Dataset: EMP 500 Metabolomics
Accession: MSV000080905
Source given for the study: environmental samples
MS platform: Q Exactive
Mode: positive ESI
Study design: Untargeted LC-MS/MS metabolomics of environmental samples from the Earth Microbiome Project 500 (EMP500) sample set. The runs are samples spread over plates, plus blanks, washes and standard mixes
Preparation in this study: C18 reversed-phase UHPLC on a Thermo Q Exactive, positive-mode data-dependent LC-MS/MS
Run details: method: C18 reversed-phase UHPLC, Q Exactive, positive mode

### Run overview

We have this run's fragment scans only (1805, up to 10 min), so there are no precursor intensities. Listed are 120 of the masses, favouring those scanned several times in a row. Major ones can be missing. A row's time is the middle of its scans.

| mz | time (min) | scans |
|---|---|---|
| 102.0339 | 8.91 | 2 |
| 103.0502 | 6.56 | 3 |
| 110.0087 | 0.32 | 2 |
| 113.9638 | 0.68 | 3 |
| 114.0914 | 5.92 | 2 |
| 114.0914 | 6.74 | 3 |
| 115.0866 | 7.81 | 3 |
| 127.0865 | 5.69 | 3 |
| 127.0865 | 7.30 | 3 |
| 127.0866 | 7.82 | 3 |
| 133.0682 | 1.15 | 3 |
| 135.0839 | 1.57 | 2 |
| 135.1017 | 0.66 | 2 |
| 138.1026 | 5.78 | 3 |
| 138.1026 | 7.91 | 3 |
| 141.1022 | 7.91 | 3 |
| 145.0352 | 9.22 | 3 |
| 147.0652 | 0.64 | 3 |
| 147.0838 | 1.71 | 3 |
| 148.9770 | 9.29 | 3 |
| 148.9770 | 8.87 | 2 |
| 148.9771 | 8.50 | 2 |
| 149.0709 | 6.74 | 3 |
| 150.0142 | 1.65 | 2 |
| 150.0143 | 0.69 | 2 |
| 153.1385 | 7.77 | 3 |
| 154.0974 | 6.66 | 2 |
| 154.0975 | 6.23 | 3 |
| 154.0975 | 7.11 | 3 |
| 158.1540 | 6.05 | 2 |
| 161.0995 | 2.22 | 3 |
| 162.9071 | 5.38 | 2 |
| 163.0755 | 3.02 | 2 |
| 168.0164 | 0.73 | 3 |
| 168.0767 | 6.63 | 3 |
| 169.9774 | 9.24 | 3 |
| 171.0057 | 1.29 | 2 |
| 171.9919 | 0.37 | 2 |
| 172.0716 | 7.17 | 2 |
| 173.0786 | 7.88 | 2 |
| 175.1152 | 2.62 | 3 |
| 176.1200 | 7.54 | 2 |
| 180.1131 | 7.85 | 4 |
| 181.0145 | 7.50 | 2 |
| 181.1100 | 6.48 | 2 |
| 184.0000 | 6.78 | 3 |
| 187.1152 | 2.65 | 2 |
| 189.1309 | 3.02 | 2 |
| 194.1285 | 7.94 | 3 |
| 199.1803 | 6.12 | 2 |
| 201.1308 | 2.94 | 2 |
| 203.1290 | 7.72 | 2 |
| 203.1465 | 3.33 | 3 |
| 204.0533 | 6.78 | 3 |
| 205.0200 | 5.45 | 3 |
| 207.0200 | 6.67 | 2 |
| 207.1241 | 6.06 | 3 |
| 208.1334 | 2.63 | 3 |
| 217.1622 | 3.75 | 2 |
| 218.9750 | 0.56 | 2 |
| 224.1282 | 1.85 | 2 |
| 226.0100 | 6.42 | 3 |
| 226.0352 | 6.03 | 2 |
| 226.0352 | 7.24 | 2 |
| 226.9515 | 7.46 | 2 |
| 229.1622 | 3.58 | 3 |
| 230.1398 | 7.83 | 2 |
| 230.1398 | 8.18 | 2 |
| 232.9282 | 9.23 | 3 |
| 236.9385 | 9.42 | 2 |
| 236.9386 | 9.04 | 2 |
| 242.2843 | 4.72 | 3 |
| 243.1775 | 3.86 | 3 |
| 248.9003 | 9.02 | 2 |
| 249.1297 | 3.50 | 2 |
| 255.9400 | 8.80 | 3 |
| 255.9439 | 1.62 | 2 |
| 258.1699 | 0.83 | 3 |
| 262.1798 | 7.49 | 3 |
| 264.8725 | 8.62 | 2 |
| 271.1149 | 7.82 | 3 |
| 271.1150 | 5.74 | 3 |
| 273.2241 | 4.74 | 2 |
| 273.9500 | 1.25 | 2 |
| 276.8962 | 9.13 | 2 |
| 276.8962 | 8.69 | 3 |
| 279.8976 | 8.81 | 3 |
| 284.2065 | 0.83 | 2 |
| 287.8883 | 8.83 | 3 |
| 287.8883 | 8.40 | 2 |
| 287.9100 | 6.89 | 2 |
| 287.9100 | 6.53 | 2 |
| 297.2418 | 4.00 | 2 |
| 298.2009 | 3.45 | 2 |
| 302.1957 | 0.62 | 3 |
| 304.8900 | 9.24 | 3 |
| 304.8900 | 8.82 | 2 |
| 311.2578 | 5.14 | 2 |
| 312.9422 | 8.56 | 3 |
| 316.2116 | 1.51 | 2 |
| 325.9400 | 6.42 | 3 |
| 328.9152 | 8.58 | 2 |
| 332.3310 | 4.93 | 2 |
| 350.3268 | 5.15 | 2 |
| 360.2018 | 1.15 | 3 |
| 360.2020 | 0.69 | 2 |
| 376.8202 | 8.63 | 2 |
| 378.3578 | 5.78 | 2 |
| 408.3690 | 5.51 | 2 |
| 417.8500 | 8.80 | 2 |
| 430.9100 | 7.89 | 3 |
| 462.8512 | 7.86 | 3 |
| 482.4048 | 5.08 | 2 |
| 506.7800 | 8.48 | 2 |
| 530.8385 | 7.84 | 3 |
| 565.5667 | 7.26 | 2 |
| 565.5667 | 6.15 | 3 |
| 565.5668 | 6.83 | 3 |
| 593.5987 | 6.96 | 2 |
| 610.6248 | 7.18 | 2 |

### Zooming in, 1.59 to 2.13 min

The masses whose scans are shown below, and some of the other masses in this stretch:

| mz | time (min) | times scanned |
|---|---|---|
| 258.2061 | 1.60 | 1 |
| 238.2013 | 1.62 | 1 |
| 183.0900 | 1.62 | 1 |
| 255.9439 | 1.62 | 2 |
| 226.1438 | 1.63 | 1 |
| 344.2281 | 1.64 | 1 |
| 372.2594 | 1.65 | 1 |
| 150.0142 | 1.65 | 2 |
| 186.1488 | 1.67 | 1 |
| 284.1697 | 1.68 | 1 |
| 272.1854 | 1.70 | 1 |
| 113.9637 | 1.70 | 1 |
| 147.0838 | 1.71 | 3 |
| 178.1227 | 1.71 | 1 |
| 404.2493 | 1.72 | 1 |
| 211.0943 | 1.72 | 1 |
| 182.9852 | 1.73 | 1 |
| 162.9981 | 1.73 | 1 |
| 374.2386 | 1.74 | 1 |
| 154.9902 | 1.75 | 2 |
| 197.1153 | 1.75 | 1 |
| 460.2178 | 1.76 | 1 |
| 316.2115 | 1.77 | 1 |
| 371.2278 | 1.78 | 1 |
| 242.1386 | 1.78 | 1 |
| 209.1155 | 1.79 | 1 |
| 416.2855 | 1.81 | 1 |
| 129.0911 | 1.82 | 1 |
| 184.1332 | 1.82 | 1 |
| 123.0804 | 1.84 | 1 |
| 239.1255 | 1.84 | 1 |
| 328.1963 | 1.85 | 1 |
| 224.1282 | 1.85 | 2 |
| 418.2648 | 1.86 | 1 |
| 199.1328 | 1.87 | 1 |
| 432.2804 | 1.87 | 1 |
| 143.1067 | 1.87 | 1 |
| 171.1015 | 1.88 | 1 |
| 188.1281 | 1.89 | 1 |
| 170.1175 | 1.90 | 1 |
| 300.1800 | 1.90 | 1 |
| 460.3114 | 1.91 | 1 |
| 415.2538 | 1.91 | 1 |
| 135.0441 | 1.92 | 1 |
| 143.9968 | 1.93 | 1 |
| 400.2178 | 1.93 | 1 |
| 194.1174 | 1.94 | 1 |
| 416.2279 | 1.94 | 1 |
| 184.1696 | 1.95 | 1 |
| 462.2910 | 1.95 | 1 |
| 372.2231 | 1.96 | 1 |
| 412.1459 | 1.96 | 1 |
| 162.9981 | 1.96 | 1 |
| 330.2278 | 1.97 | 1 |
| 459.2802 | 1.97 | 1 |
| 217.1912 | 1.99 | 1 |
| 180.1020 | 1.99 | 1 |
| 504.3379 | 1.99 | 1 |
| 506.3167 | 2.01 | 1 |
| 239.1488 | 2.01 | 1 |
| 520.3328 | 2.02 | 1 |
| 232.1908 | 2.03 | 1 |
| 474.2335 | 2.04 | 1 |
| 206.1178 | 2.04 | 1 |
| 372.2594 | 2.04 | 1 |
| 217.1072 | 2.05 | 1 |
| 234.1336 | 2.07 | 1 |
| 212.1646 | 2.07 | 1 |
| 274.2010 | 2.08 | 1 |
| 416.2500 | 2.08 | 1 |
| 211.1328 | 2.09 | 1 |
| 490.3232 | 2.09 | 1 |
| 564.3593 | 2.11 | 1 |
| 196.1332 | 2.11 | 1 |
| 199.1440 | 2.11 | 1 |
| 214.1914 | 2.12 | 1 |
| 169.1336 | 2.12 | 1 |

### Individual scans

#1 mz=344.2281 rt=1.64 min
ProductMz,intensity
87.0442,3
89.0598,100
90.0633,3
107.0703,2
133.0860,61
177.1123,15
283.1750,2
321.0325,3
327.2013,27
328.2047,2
C14H30O8, seen as [M+NH4]+; assigned to heptaethylene glycol, OCCOCCOCCOCCOCCOCCOCCO. Class: Organooxygen compounds.
Fragment ions: 327.2013 C14H31O8+; 177.1123 C8H17O4+; 133.0860 C6H13O3+; 89.0598 C4H9O2+
Chance of each structure for C14H30O8 [M+NH4]+: heptaethylene glycol, OCCOCCOCCOCCOCCOCCOCCO 0.96; none of these 0.04

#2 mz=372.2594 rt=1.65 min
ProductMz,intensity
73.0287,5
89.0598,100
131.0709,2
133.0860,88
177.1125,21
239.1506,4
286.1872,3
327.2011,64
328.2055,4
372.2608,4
C16H38NO8+; most likely C16H34O8 as [M+NH4]+. No structure assigned. Class: Organooxygen compounds.
Fragment ions: 372.2608 C16H38NO8+ (precursor); 327.2011 C14H31O8+; 177.1125 C8H17O4+; 133.0860 C6H13O3+; 89.0598 C4H9O2+; 73.0287 C3H5O2+
Chance of each structure for C16H34O8 [M+NH4]+: CCOCCOCCOCCOCCOCCOCCOCCO 0.20; none of these 0.80

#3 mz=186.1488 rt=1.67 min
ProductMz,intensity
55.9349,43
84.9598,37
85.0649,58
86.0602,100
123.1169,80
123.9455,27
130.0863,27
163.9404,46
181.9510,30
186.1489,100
The ion is C10H20NO2+.
Fragment ions: 186.1489 C10H20NO2+ (precursor); 130.0863 C6H12NO2+; 123.1169 C9H15+; 86.0602 C4H8NO+; 85.0649 C5H9O+

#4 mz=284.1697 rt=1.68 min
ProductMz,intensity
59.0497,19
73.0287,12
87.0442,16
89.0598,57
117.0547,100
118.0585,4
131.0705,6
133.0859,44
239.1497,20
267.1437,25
C11H26NO7+; most likely C11H22O7 as [M+NH4]+. No structure assigned.
Fragment ions: 267.1437 C11H23O7+; 239.1497 C10H23O6+; 133.0859 C6H13O3+; 131.0705 C6H11O3+; 117.0547 C5H9O3+; 89.0598 C4H9O2+; 87.0442 C4H7O2+; 73.0287 C3H5O2+; 59.0497 C3H7O+
Chance of each structure for C11H22O7 [M+NH4]+: O=COCCOCCOCCOCCOCCO (in silico) 0.13; COC(=O)COCCOCCOCCOCCO 0.06; none of these 0.81

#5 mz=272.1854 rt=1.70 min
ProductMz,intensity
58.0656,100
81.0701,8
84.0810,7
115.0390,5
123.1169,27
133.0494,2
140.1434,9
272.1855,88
C14H26NO4+; most likely C14H25NO4 as [M+H]+. No structure assigned. Class: Fatty Acyls.
Fragment ions: 272.1855 C14H26NO4+ (precursor); 140.1434 C9H18N+; 123.1169 C9H15+; 115.0390 C5H7O3+; 84.0810 C5H10N+; 81.0701 C6H9+; 58.0656 C3H8N+
Chance of each structure for C14H25NO4 [M+H]+: COC(=O)CCC(=O)OC1CC(C)(C)NC(C)(C)C1 0.25; CC1(C)CC(OC(=O)CCCC(=O)O)CC(C)(C)N1 0.23; CC(CC(=O)OC1CC(C)(C)NC(C)(C)C1)C(=O)O 0.04; none of these 0.48

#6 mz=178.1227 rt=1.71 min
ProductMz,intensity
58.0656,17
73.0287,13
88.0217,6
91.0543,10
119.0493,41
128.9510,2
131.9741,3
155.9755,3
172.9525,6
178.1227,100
The ion is C11H16NO+.
Fragment ions: 178.1227 C11H16NO+ (precursor); 119.0493 C8H7O+; 91.0543 C7H7+; 58.0656 C3H8N+
Chance of each structure for C11H16NO [M]+: trimethyl(phenacyl)azanium, C[N+](C)(C)CC(=O)c1ccccc1 0.40; (2-formylphenyl)methyl-trimethylazanium, C[N+](C)(C)Cc1ccccc1C=O 0.14; (3-formylphenyl)methyl-trimethylazanium, C[N+](C)(C)Cc1cccc(C=O)c1 0.10; (4-formylphenyl)methyl-trimethylazanium, C[N+](C)(C)Cc1ccc(C=O)cc1 0.03; none of these 0.33

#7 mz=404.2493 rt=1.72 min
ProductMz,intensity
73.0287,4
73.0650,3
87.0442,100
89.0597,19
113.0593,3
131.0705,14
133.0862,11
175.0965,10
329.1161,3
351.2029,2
The ion is C16H38NO10+. Another ion of the same compound would help confirm this.
Fragment ions: 175.0965 C8H15O4+; 133.0862 C6H13O3+; 131.0705 C6H11O3+; 89.0597 C4H9O2+; 87.0442 C4H7O2+

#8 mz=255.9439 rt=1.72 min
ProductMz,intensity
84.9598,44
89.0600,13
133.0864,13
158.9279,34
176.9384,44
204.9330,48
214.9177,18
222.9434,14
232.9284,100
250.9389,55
Reads as inorganic or metal-containing ion.

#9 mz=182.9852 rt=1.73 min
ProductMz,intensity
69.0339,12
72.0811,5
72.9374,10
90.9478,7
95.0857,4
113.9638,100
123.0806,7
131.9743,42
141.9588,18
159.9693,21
Reads as inorganic or metal-containing ion.

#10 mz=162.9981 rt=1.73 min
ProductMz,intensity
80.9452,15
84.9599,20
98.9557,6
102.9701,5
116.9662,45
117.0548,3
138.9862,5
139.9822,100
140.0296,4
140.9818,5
Reads as inorganic or metal-containing ion. A better scan would help confirm this.

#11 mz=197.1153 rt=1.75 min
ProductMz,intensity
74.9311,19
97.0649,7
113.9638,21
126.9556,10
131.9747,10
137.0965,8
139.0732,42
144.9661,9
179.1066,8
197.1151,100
Formula: undetermined. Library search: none.

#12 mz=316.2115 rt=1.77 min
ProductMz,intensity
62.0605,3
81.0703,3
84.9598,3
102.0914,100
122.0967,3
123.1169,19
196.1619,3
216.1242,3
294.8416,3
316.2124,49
C16H30NO5+; most likely C16H29NO5 as [M+H]+. No structure assigned. Class: Fatty Acyls.
Fragment ions: 316.2124 C16H30NO5+ (precursor); 123.1169 C9H15+; 102.0914 C5H12NO+
Chance of each structure for C16H29NO5 [M+H]+: COC(=O)CCC(=O)OCCN1C(C)(C)CC(O)CC1(C)C 0.11; CC1(C)CC(OC(=O)CCCC(=O)O)CC(C)(C)N1CCO (in silico) 0.03; COC(=O)CCC(=O)OC1CC(C)(C)N(CCO)C(C)(C)C1 (in silico) 0.03; none of these 0.83

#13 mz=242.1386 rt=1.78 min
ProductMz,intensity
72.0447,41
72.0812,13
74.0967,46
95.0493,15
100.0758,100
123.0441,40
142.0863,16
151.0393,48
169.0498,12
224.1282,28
C12H20NO4+; most likely C12H19NO4 as [M+H]+. No structure assigned.
Fragment ions: 224.1282 C12H18NO3+; 169.0498 C8H9O4+; 142.0863 C7H12NO2+; 123.0441 C7H7O2+; 100.0758 C5H10NO+; 95.0493 C6H7O+; 74.0967 C4H12N+; 72.0812 C4H10N+; 72.0447 C3H6NO+
Chance of each structure for C12H19NO4 [M+H]+: CCN(CC)C(=O)C1C2CCC(O2)C1C(=O)O 0.20; CCC(C)NC(=O)C1C2CCC(O2)C1C(=O)O 0.04; none of these 0.76

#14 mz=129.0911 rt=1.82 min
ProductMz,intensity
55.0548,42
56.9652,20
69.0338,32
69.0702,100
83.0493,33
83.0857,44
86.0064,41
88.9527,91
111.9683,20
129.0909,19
C7H13O2+; most likely C7H12O2 as [M+H]+. No structure assigned.
Fragment ions: 129.0909 C7H13O2+ (precursor); 83.0857 C6H11+; 83.0493 C5H7O+; 69.0702 C5H9+; 69.0338 C4H5O+; 55.0548 C4H7+

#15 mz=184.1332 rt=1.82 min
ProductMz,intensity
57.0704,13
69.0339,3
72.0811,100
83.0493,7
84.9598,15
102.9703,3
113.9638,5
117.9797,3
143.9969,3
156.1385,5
The ion is C10H18NO2+. Class: Carboxylic acids and derivatives.
Fragment ions: 156.1385 C9H18NO+; 83.0493 C5H7O+; 72.0811 C4H10N+; 57.0704 C4H9+

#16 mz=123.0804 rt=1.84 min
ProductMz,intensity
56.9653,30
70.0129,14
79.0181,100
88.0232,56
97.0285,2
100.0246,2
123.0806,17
C8H11O+; most likely C8H10O as [M+H]+. No structure assigned.
Fragment ions: 123.0806 C8H11O+ (precursor); 79.0181 C5H3O+

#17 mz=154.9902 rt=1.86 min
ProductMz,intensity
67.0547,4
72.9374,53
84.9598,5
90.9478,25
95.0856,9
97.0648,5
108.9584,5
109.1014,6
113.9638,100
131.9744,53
Reads as inorganic or metal-containing ion.

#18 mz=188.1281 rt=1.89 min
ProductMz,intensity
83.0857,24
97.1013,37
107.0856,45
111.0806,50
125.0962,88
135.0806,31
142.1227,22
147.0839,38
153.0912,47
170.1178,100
Tentatively 9-amino-9-oxononanoic acid, NC(=O)CCCCCCCC(=O)O (C9H17NO3, [M+H]+). Class: Fatty Acyls.
Fragment ions: 170.1178 C9H16NO2+; 153.0912 C9H13O2+; 142.1227 C8H16NO+; 135.0806 C9H11O+; 125.0962 C8H13O+; 111.0806 C7H11O+; 107.0856 C8H11+; 97.1013 C7H13+; 83.0857 C6H11+
Chance of each structure for C9H17NO3 [M+H]+: 9-amino-9-oxononanoic acid, NC(=O)CCCCCCCC(=O)O 0.51; 8-amino-7-oxononanoic acid, CC(N)C(=O)CCCCCC(=O)O 0.07; 8-amino-2-methyl-8-oxooctanoic acid, CC(CCCCCC(N)=O)C(=O)O 0.05; none of these 0.37

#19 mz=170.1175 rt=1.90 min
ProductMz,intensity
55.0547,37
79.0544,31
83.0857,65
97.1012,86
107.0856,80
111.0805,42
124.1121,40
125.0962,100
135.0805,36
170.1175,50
Appears at about the same time as scan 18, and the two masses fit one molecule, C9H17NO3, as [M+H]+ there and [M+H-H2O]+ here. So this ion is probably C9H16NO2+.
Fragment ions: 170.1175 C9H16NO2+ (precursor); 135.0805 C9H11O+; 125.0962 C8H13O+; 124.1121 C8H14N+; 111.0805 C7H11O+; 107.0856 C8H11+; 97.1012 C7H13+; 83.0857 C6H11+; 79.0544 C6H7+; 55.0547 C4H7+

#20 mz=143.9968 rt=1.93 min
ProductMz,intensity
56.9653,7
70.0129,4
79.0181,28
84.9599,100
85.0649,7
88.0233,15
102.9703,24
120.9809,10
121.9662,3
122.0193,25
Reads as inorganic or metal-containing ion. A better scan would help confirm this.

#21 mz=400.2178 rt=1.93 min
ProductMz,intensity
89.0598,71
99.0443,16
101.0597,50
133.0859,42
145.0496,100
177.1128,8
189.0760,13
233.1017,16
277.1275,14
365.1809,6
C16H34NO10+; most likely C16H30O10 as [M+NH4]+. No structure assigned.
Fragment ions: 365.1809 C16H29O9+; 189.0760 C8H13O5+; 177.1128 C8H17O4+; 145.0496 C6H9O4+; 133.0859 C6H13O3+; 101.0597 C5H9O2+; 99.0443 C5H7O2+; 89.0598 C4H9O2+
Chance of each structure for C16H30O10 [M+NH4]+: O=C(O)CCC(=O)OCCOCCOCCOCCOCCOCCO (in silico) 0.14; O=C(O)CCOCCOCCOCCOCCOCCOCCC(=O)O 0.03; none of these 0.83

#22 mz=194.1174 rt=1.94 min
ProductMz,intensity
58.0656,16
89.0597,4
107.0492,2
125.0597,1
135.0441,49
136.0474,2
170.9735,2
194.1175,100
C11H16NO2+; most likely C11H16NO2 as [M]+. No structure assigned.
Fragment ions: 194.1175 C11H16NO2+ (precursor); 135.0441 C8H7O2+; 107.0492 C7H7O+; 58.0656 C3H8N+
Chance of each structure for C11H16NO2 [M]+: (4-carboxyphenyl)methyl-trimethylazanium, C[N+](C)(C)Cc1ccc(C(=O)O)cc1 0.57; (3-carboxyphenyl)methyl-trimethylazanium, C[N+](C)(C)Cc1cccc(C(=O)O)c1 0.06; none of these 0.37

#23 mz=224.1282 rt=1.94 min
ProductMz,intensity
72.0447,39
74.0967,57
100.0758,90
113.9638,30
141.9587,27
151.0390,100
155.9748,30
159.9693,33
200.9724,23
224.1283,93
The ion is C12H18NO3+.
Fragment ions: 224.1283 C12H18NO3+ (precursor); 151.0390 C8H7O3+; 100.0758 C5H10NO+; 74.0967 C4H12N+; 72.0447 C3H6NO+

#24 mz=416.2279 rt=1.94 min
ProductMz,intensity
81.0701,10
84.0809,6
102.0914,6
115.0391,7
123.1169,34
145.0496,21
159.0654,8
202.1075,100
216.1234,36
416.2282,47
C20H34NO8+; most likely C20H33NO8 as [M+H]+. No structure assigned.
Fragment ions: 416.2282 C20H34NO8+ (precursor); 216.1234 C10H18NO4+; 202.1075 C9H16NO4+; 159.0654 C7H11O4+; 145.0496 C6H9O4+; 123.1169 C9H15+; 115.0391 C5H7O3+; 102.0914 C5H12NO+; 84.0809 C5H10N+; 81.0701 C6H9+

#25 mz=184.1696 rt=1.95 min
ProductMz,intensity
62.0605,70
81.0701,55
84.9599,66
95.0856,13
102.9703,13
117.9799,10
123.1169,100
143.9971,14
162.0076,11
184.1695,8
The ion is C11H22NO+.
Fragment ions: 184.1695 C11H22NO+ (precursor); 123.1169 C9H15+; 95.0856 C7H11+; 81.0701 C6H9+; 62.0605 C2H8NO+

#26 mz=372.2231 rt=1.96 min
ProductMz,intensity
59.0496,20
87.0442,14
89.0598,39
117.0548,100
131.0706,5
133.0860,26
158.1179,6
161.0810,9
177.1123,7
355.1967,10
The ion is C15H34NO9+. Class: Carboxylic acids and derivatives.
Fragment ions: 355.1967 C15H31O9+; 177.1123 C8H17O4+; 161.0810 C7H13O4+; 158.1179 C8H16NO2+; 133.0860 C6H13O3+; 131.0706 C6H11O3+; 117.0548 C5H9O3+; 89.0598 C4H9O2+; 87.0442 C4H7O2+; 59.0496 C3H7O+

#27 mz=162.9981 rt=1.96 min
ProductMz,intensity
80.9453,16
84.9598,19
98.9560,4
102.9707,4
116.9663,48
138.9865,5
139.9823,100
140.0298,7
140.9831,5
Reads as inorganic or metal-containing ion.

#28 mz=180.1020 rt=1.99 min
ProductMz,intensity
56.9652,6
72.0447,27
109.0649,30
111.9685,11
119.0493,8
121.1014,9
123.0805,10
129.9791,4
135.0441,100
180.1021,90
C10H14NO2+; most likely C10H13NO2 as [M+H]+. No structure assigned.
Fragment ions: 180.1021 C10H14NO2+ (precursor); 135.0441 C8H7O2+; 123.0805 C8H11O+; 121.1014 C9H13+; 119.0493 C8H7O+; 109.0649 C7H9O+; 72.0447 C3H6NO+
Chance of each structure for C10H13NO2 [M+H]+: N-ethyl-4-methoxybenzamide, CCNC(=O)c1ccc(OC)cc1 0.38; 4-ethoxy-2-methylbenzamide, CCOc1ccc(C(N)=O)c(C)c1 0.04; none of these 0.58

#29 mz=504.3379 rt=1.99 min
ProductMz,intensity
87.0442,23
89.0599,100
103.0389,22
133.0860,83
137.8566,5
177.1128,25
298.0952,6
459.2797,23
Tentatively CCOCCOCCOCCOCCOCCOCCOCCOCCOCCOCCO (C22H46O11, [M+NH4]+). Class: Organooxygen compounds.
Fragment ions: 459.2797 C20H43O11+; 177.1128 C8H17O4+; 133.0860 C6H13O3+; 103.0389 C4H7O3+; 89.0599 C4H9O2+; 87.0442 C4H7O2+
Chance of each structure for C22H46O11 [M+NH4]+: CCOCCOCCOCCOCCOCCOCCOCCOCCOCCOCCO 0.63; OCCOCCOCCOCCOCCCCOCCOCCOCCOCCOCCO 0.03; none of these 0.34

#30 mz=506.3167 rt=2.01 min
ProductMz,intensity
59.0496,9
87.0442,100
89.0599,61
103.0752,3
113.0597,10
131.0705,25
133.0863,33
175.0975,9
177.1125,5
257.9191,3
Ion formula probably C21H48NO12+. Class: Organooxygen compounds.
Fragment ions: 177.1125 C8H17O4+; 175.0975 C8H15O4+; 133.0863 C6H13O3+; 131.0705 C6H11O3+; 113.0597 C6H9O2+; 89.0599 C4H9O2+; 87.0442 C4H7O2+; 59.0496 C3H7O+
Chance of each structure for C21H44O12 [M+NH4]+: OCCOCCOCC(COCCOCCO)(COCCOCCO)COCCOCCO 0.10; COC(O)COCCOCCOCCOCCOCCOCCOCCOCCOCCO 0.05; none of these 0.85

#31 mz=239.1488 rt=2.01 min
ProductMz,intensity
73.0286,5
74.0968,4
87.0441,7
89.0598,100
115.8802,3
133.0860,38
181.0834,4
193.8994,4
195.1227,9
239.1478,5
Likely pentaethylene glycol, OCCOCCOCCOCCOCCO (C10H22O6, [M+H]+). Class: Organooxygen compounds.
Fragment ions: 239.1478 C10H23O6+ (precursor); 195.1227 C8H19O5+; 133.0860 C6H13O3+; 89.0598 C4H9O2+; 87.0441 C4H7O2+; 73.0286 C3H5O2+
Chance of each structure for C10H22O6 [M+H]+: pentaethylene glycol, OCCOCCOCCOCCOCCO 0.88; none of these 0.12

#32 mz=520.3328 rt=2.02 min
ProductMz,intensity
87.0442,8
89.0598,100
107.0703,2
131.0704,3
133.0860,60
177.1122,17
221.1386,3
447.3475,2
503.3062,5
Neutral formula C22H46O12 ([M+NH4]+); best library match undecaethylene glycol, SMILES OCCOCCOCCOCCOCCOCCOCCOCCOCCOCCOCCO. Belongs to Organic oxygen compounds / Organooxygen compounds.
Fragment ions: 503.3062 C22H47O12+; 221.1386 C10H21O5+; 177.1122 C8H17O4+; 133.0860 C6H13O3+; 131.0704 C6H11O3+; 89.0598 C4H9O2+; 87.0442 C4H7O2+

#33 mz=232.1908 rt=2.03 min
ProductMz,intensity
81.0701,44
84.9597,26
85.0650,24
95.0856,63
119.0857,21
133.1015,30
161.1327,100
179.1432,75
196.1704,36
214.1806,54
The ion is C12H26NO3+.
Fragment ions: 214.1806 C12H24NO2+; 196.1704 C12H22NO+; 179.1432 C12H19O+; 161.1327 C12H17+; 133.1015 C10H13+; 119.0857 C9H11+; 95.0856 C7H11+; 85.0650 C5H9O+; 81.0701 C6H9+

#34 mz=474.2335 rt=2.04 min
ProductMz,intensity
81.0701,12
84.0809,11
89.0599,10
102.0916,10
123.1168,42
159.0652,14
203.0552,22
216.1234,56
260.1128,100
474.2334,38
Ion formula probably C22H36NO10+.
Fragment ions: 474.2334 C22H36NO10+ (precursor); 260.1128 C11H18NO6+; 216.1234 C10H18NO4+; 203.0552 C8H11O6+; 159.0652 C7H11O4+; 123.1168 C9H15+; 102.0916 C5H12NO+; 89.0599 C4H9O2+; 84.0809 C5H10N+; 81.0701 C6H9+

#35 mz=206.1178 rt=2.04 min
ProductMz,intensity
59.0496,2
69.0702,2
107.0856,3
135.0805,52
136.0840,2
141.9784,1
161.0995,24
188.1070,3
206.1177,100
The ion is C12H16NO2+.
Fragment ions: 206.1177 C12H16NO2+ (precursor); 188.1070 C12H14NO+; 135.0805 C9H11O+; 107.0856 C8H11+

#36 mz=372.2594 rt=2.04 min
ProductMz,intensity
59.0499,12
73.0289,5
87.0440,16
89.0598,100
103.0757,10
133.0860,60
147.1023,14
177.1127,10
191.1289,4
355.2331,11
C16H38NO8+; most likely C16H34O8 as [M+NH4]+. No structure assigned. Class: Organooxygen compounds.
Fragment ions: 355.2331 C16H35O8+; 191.1289 C9H19O4+; 177.1127 C8H17O4+; 147.1023 C7H15O3+; 133.0860 C6H13O3+; 103.0757 C5H11O2+; 89.0598 C4H9O2+; 87.0440 C4H7O2+; 73.0289 C3H5O2+; 59.0499 C3H7O+
Chance of each structure for C16H34O8 [M+NH4]+: COCCOCCOCCOCCOCCOCCOCCOC 0.08; CC(O)COC(C)COCCOCCOCCOCCOCCO (in silico) 0.06; OCCCOCCOCCOCCOCCOCCOCCCO 0.04; none of these 0.82

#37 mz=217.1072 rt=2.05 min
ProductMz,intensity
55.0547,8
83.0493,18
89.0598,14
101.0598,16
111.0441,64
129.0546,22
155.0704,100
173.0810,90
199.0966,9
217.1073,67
The ion is C10H17O5+.
Fragment ions: 217.1073 C10H17O5+ (precursor); 199.0966 C10H15O4+; 173.0810 C8H13O4+; 155.0704 C8H11O3+; 129.0546 C6H9O3+; 111.0441 C6H7O2+; 101.0598 C5H9O2+; 89.0598 C4H9O2+; 83.0493 C5H7O+; 55.0547 C4H7+

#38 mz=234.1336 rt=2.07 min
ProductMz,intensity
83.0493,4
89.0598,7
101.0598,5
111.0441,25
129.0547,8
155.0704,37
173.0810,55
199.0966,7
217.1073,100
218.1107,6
The ion is C10H20NO5+.
Fragment ions: 217.1073 C10H17O5+; 199.0966 C10H15O4+; 173.0810 C8H13O4+; 155.0704 C8H11O3+; 129.0547 C6H9O3+; 111.0441 C6H7O2+; 101.0598 C5H9O2+; 89.0598 C4H9O2+

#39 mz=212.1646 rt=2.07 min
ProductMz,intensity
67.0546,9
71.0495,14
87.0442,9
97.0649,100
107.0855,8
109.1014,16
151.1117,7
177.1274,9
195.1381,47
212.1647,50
The ion is C12H22NO2+.
Fragment ions: 212.1647 C12H22NO2+ (precursor); 195.1381 C12H19O2+; 177.1274 C12H17O+; 151.1117 C10H15O+; 109.1014 C8H13+; 107.0855 C8H11+; 97.0649 C6H9O+; 87.0442 C4H7O2+; 71.0495 C4H7O+; 67.0546 C5H7+

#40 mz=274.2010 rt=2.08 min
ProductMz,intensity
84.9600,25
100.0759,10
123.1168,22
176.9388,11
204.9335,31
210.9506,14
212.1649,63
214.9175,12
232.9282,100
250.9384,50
Reads as inorganic or metal-containing ion.

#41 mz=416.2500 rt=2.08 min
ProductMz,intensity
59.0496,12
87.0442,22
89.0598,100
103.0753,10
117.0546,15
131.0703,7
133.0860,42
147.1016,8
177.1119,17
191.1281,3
C17H38NO10+; most likely C17H34O10 as [M+NH4]+. No structure assigned.
Fragment ions: 177.1119 C8H17O4+; 147.1016 C7H15O3+; 133.0860 C6H13O3+; 131.0703 C6H11O3+; 117.0546 C5H9O3+; 103.0753 C5H11O2+; 89.0598 C4H9O2+; 87.0442 C4H7O2+; 59.0496 C3H7O+
Chance of each structure for C17H34O10 [M+NH4]+: COC(=O)COCCOCCOCCOCCOCCOCCOCCO 0.23; O=C(O)CCOCCOCCOCCOCCOCCOCCOCCO 0.20; none of these 0.57

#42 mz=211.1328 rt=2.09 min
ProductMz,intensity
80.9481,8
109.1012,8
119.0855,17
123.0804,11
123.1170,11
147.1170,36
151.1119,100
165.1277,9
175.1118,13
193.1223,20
C12H19O3+; most likely C12H18O3 as [M+H]+. No structure assigned.
Fragment ions: 193.1223 C12H17O2+; 175.1118 C12H15O+; 165.1277 C11H17O+; 151.1119 C10H15O+; 147.1170 C11H15+; 123.1170 C9H15+; 123.0804 C8H11O+; 119.0855 C9H11+; 109.1012 C8H13+

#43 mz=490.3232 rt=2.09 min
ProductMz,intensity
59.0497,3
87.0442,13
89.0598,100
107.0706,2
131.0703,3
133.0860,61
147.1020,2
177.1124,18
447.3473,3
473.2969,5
Likely COCCOCCOCCOCCOCCOCCOCCOCCOCCOCCO (C21H44O11, [M+NH4]+). Class: Organooxygen compounds.
Fragment ions: 473.2969 C21H45O11+; 177.1124 C8H17O4+; 133.0860 C6H13O3+; 89.0598 C4H9O2+; 87.0442 C4H7O2+
Chance of each structure for C21H44O11 [M+NH4]+: COCCOCCOCCOCCOCCOCCOCCOCCOCCOCCO 0.73; none of these 0.27

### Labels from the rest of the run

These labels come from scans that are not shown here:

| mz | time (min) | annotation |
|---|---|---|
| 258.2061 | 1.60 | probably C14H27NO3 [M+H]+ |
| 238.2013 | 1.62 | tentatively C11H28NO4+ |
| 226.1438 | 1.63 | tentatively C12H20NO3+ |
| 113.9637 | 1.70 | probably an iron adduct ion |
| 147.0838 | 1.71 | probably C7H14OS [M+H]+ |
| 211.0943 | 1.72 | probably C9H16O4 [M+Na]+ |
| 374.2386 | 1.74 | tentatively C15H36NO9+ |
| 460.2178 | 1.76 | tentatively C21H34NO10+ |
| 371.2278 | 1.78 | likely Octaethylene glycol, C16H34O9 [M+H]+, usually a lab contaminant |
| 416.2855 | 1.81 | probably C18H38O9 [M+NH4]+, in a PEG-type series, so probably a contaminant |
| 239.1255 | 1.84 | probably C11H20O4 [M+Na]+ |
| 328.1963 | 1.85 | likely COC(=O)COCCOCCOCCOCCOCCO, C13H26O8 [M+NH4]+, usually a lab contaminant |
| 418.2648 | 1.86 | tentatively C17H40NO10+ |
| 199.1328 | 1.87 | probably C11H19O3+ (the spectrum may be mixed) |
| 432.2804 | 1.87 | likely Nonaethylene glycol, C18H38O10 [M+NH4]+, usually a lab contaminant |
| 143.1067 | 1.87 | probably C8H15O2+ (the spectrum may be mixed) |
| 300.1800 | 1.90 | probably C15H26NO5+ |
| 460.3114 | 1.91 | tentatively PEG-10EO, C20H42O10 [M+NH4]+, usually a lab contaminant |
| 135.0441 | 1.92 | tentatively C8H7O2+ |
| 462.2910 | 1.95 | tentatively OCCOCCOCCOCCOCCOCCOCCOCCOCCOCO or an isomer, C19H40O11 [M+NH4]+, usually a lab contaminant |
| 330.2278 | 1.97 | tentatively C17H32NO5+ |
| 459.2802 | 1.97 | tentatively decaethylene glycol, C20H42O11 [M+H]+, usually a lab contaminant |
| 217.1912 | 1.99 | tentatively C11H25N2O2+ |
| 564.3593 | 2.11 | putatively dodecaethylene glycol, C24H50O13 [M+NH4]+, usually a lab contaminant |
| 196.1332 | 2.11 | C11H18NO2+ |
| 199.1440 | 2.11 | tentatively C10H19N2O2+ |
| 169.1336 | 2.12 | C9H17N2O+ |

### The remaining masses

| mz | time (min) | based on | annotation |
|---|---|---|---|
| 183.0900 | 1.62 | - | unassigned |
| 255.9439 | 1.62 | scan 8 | probably an inorganic or metal-containing ion |
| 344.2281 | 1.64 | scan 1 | heptaethylene glycol, C14H30O8 [M+NH4]+, usually a lab contaminant |
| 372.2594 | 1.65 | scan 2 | probably C16H34O8 [M+NH4]+, in a PEG-type series, so probably a contaminant |
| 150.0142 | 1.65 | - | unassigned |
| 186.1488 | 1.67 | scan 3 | C10H20NO2+ |
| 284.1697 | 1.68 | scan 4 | probably C11H22O7 [M+NH4]+, in a PEG-type series, so probably a contaminant |
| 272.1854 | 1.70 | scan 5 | probably C14H25NO4 [M+H]+ |
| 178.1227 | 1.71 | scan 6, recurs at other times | C11H16NO+ (perhaps background, or a peak's tail) |
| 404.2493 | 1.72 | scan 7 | probably C16H38NO10+ |
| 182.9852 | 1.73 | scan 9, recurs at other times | probably an inorganic or metal-containing ion (perhaps background, or a peak's tail) |
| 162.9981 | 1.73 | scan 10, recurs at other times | probably an inorganic or metal-containing ion (perhaps background, or a peak's tail) |
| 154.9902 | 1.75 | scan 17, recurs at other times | probably an inorganic or metal-containing ion (perhaps background, or a peak's tail) |
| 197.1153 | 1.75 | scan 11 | unassigned |
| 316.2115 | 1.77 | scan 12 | probably C16H29NO5 [M+H]+ |
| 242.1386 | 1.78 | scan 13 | probably C12H19NO4 [M+H]+ |
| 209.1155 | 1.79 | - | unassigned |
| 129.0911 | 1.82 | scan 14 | probably C7H12O2 [M+H]+ |
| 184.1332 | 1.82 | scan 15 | C10H18NO2+ |
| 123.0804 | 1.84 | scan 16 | probably C8H10O [M+H]+ |
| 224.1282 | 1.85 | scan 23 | C12H18NO3+ |
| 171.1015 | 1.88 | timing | probably [M+H-NH3]+ of the molecule that gives 188.1281 (tentatively 9-amino-9-oxononanoic acid) |
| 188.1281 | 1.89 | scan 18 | tentatively 9-amino-9-oxononanoic acid, C9H17NO3 [M+H]+ |
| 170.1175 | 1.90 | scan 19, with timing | probably [M+H-H2O]+ of the molecule that gives 188.1281 (tentatively 9-amino-9-oxononanoic acid) |
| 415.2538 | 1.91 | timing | probably [M+H]+ of the molecule that gives 432.2804 (likely Nonaethylene glycol), usually a lab contaminant |
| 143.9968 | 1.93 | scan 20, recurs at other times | probably an inorganic or metal-containing ion (perhaps background, or a peak's tail) |
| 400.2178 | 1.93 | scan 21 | probably C16H30O10 [M+NH4]+ |
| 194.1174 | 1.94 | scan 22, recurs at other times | probably C11H16NO2 [M]+ (perhaps background, or a peak's tail) |
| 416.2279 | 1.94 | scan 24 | probably C20H33NO8 [M+H]+ |
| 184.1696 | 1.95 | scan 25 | C11H22NO+ |
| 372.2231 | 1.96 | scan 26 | C15H34NO9+, in a PEG-type series, so probably a contaminant |
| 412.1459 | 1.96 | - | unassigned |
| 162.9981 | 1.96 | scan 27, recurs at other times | probably an inorganic or metal-containing ion (perhaps background, or a peak's tail) |
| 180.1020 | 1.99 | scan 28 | probably C10H13NO2 [M+H]+ |
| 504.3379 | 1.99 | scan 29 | tentatively CCOCCOCCOCCOCCOCCOCCOCCOCCOCCOCCO, C22H46O11 [M+NH4]+, usually a lab contaminant |
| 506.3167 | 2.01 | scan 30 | tentatively C21H48NO12+ |
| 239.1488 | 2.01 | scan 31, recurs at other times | likely pentaethylene glycol, C10H22O6 [M+H]+, usually a lab contaminant (perhaps background, or a peak's tail) |
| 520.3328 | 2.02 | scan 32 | putatively undecaethylene glycol, C22H46O12 [M+NH4]+, usually a lab contaminant |
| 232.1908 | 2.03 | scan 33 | C12H26NO3+ |
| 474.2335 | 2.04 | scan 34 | tentatively C22H36NO10+ |
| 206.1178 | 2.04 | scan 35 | C12H16NO2+ |
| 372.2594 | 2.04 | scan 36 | probably C16H34O8 [M+NH4]+, in a PEG-type series, so probably a contaminant |
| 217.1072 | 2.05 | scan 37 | C10H17O5+ |
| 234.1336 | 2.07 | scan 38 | C10H20NO5+ |
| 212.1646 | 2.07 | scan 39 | C12H22NO2+ |
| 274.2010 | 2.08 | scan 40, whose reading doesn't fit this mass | unassigned |
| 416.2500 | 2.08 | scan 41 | probably C17H34O10 [M+NH4]+, in a PEG-type series, so probably a contaminant |
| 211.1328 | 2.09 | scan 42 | probably C12H18O3 [M+H]+ |
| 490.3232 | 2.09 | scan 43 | likely COCCOCCOCCOCCOCCOCCOCCOCCOCCOCCO, C21H44O11 [M+NH4]+, usually a lab contaminant |
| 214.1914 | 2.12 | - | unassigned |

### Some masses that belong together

- At 1.87 min, 2 masses probably come from one molecule, likely Nonaethylene glycol (C18H38O10), usually a lab contaminant: 432.2804 [M+NH4]+ and 415.2538 [M+H]+.
- At 1.89 min, 3 masses probably come from one molecule, tentatively 9-amino-9-oxononanoic acid (C9H17NO3): 188.1281 [M+H]+, 170.1175 [M+H-H2O]+ and 171.1015 [M+H-NH3]+.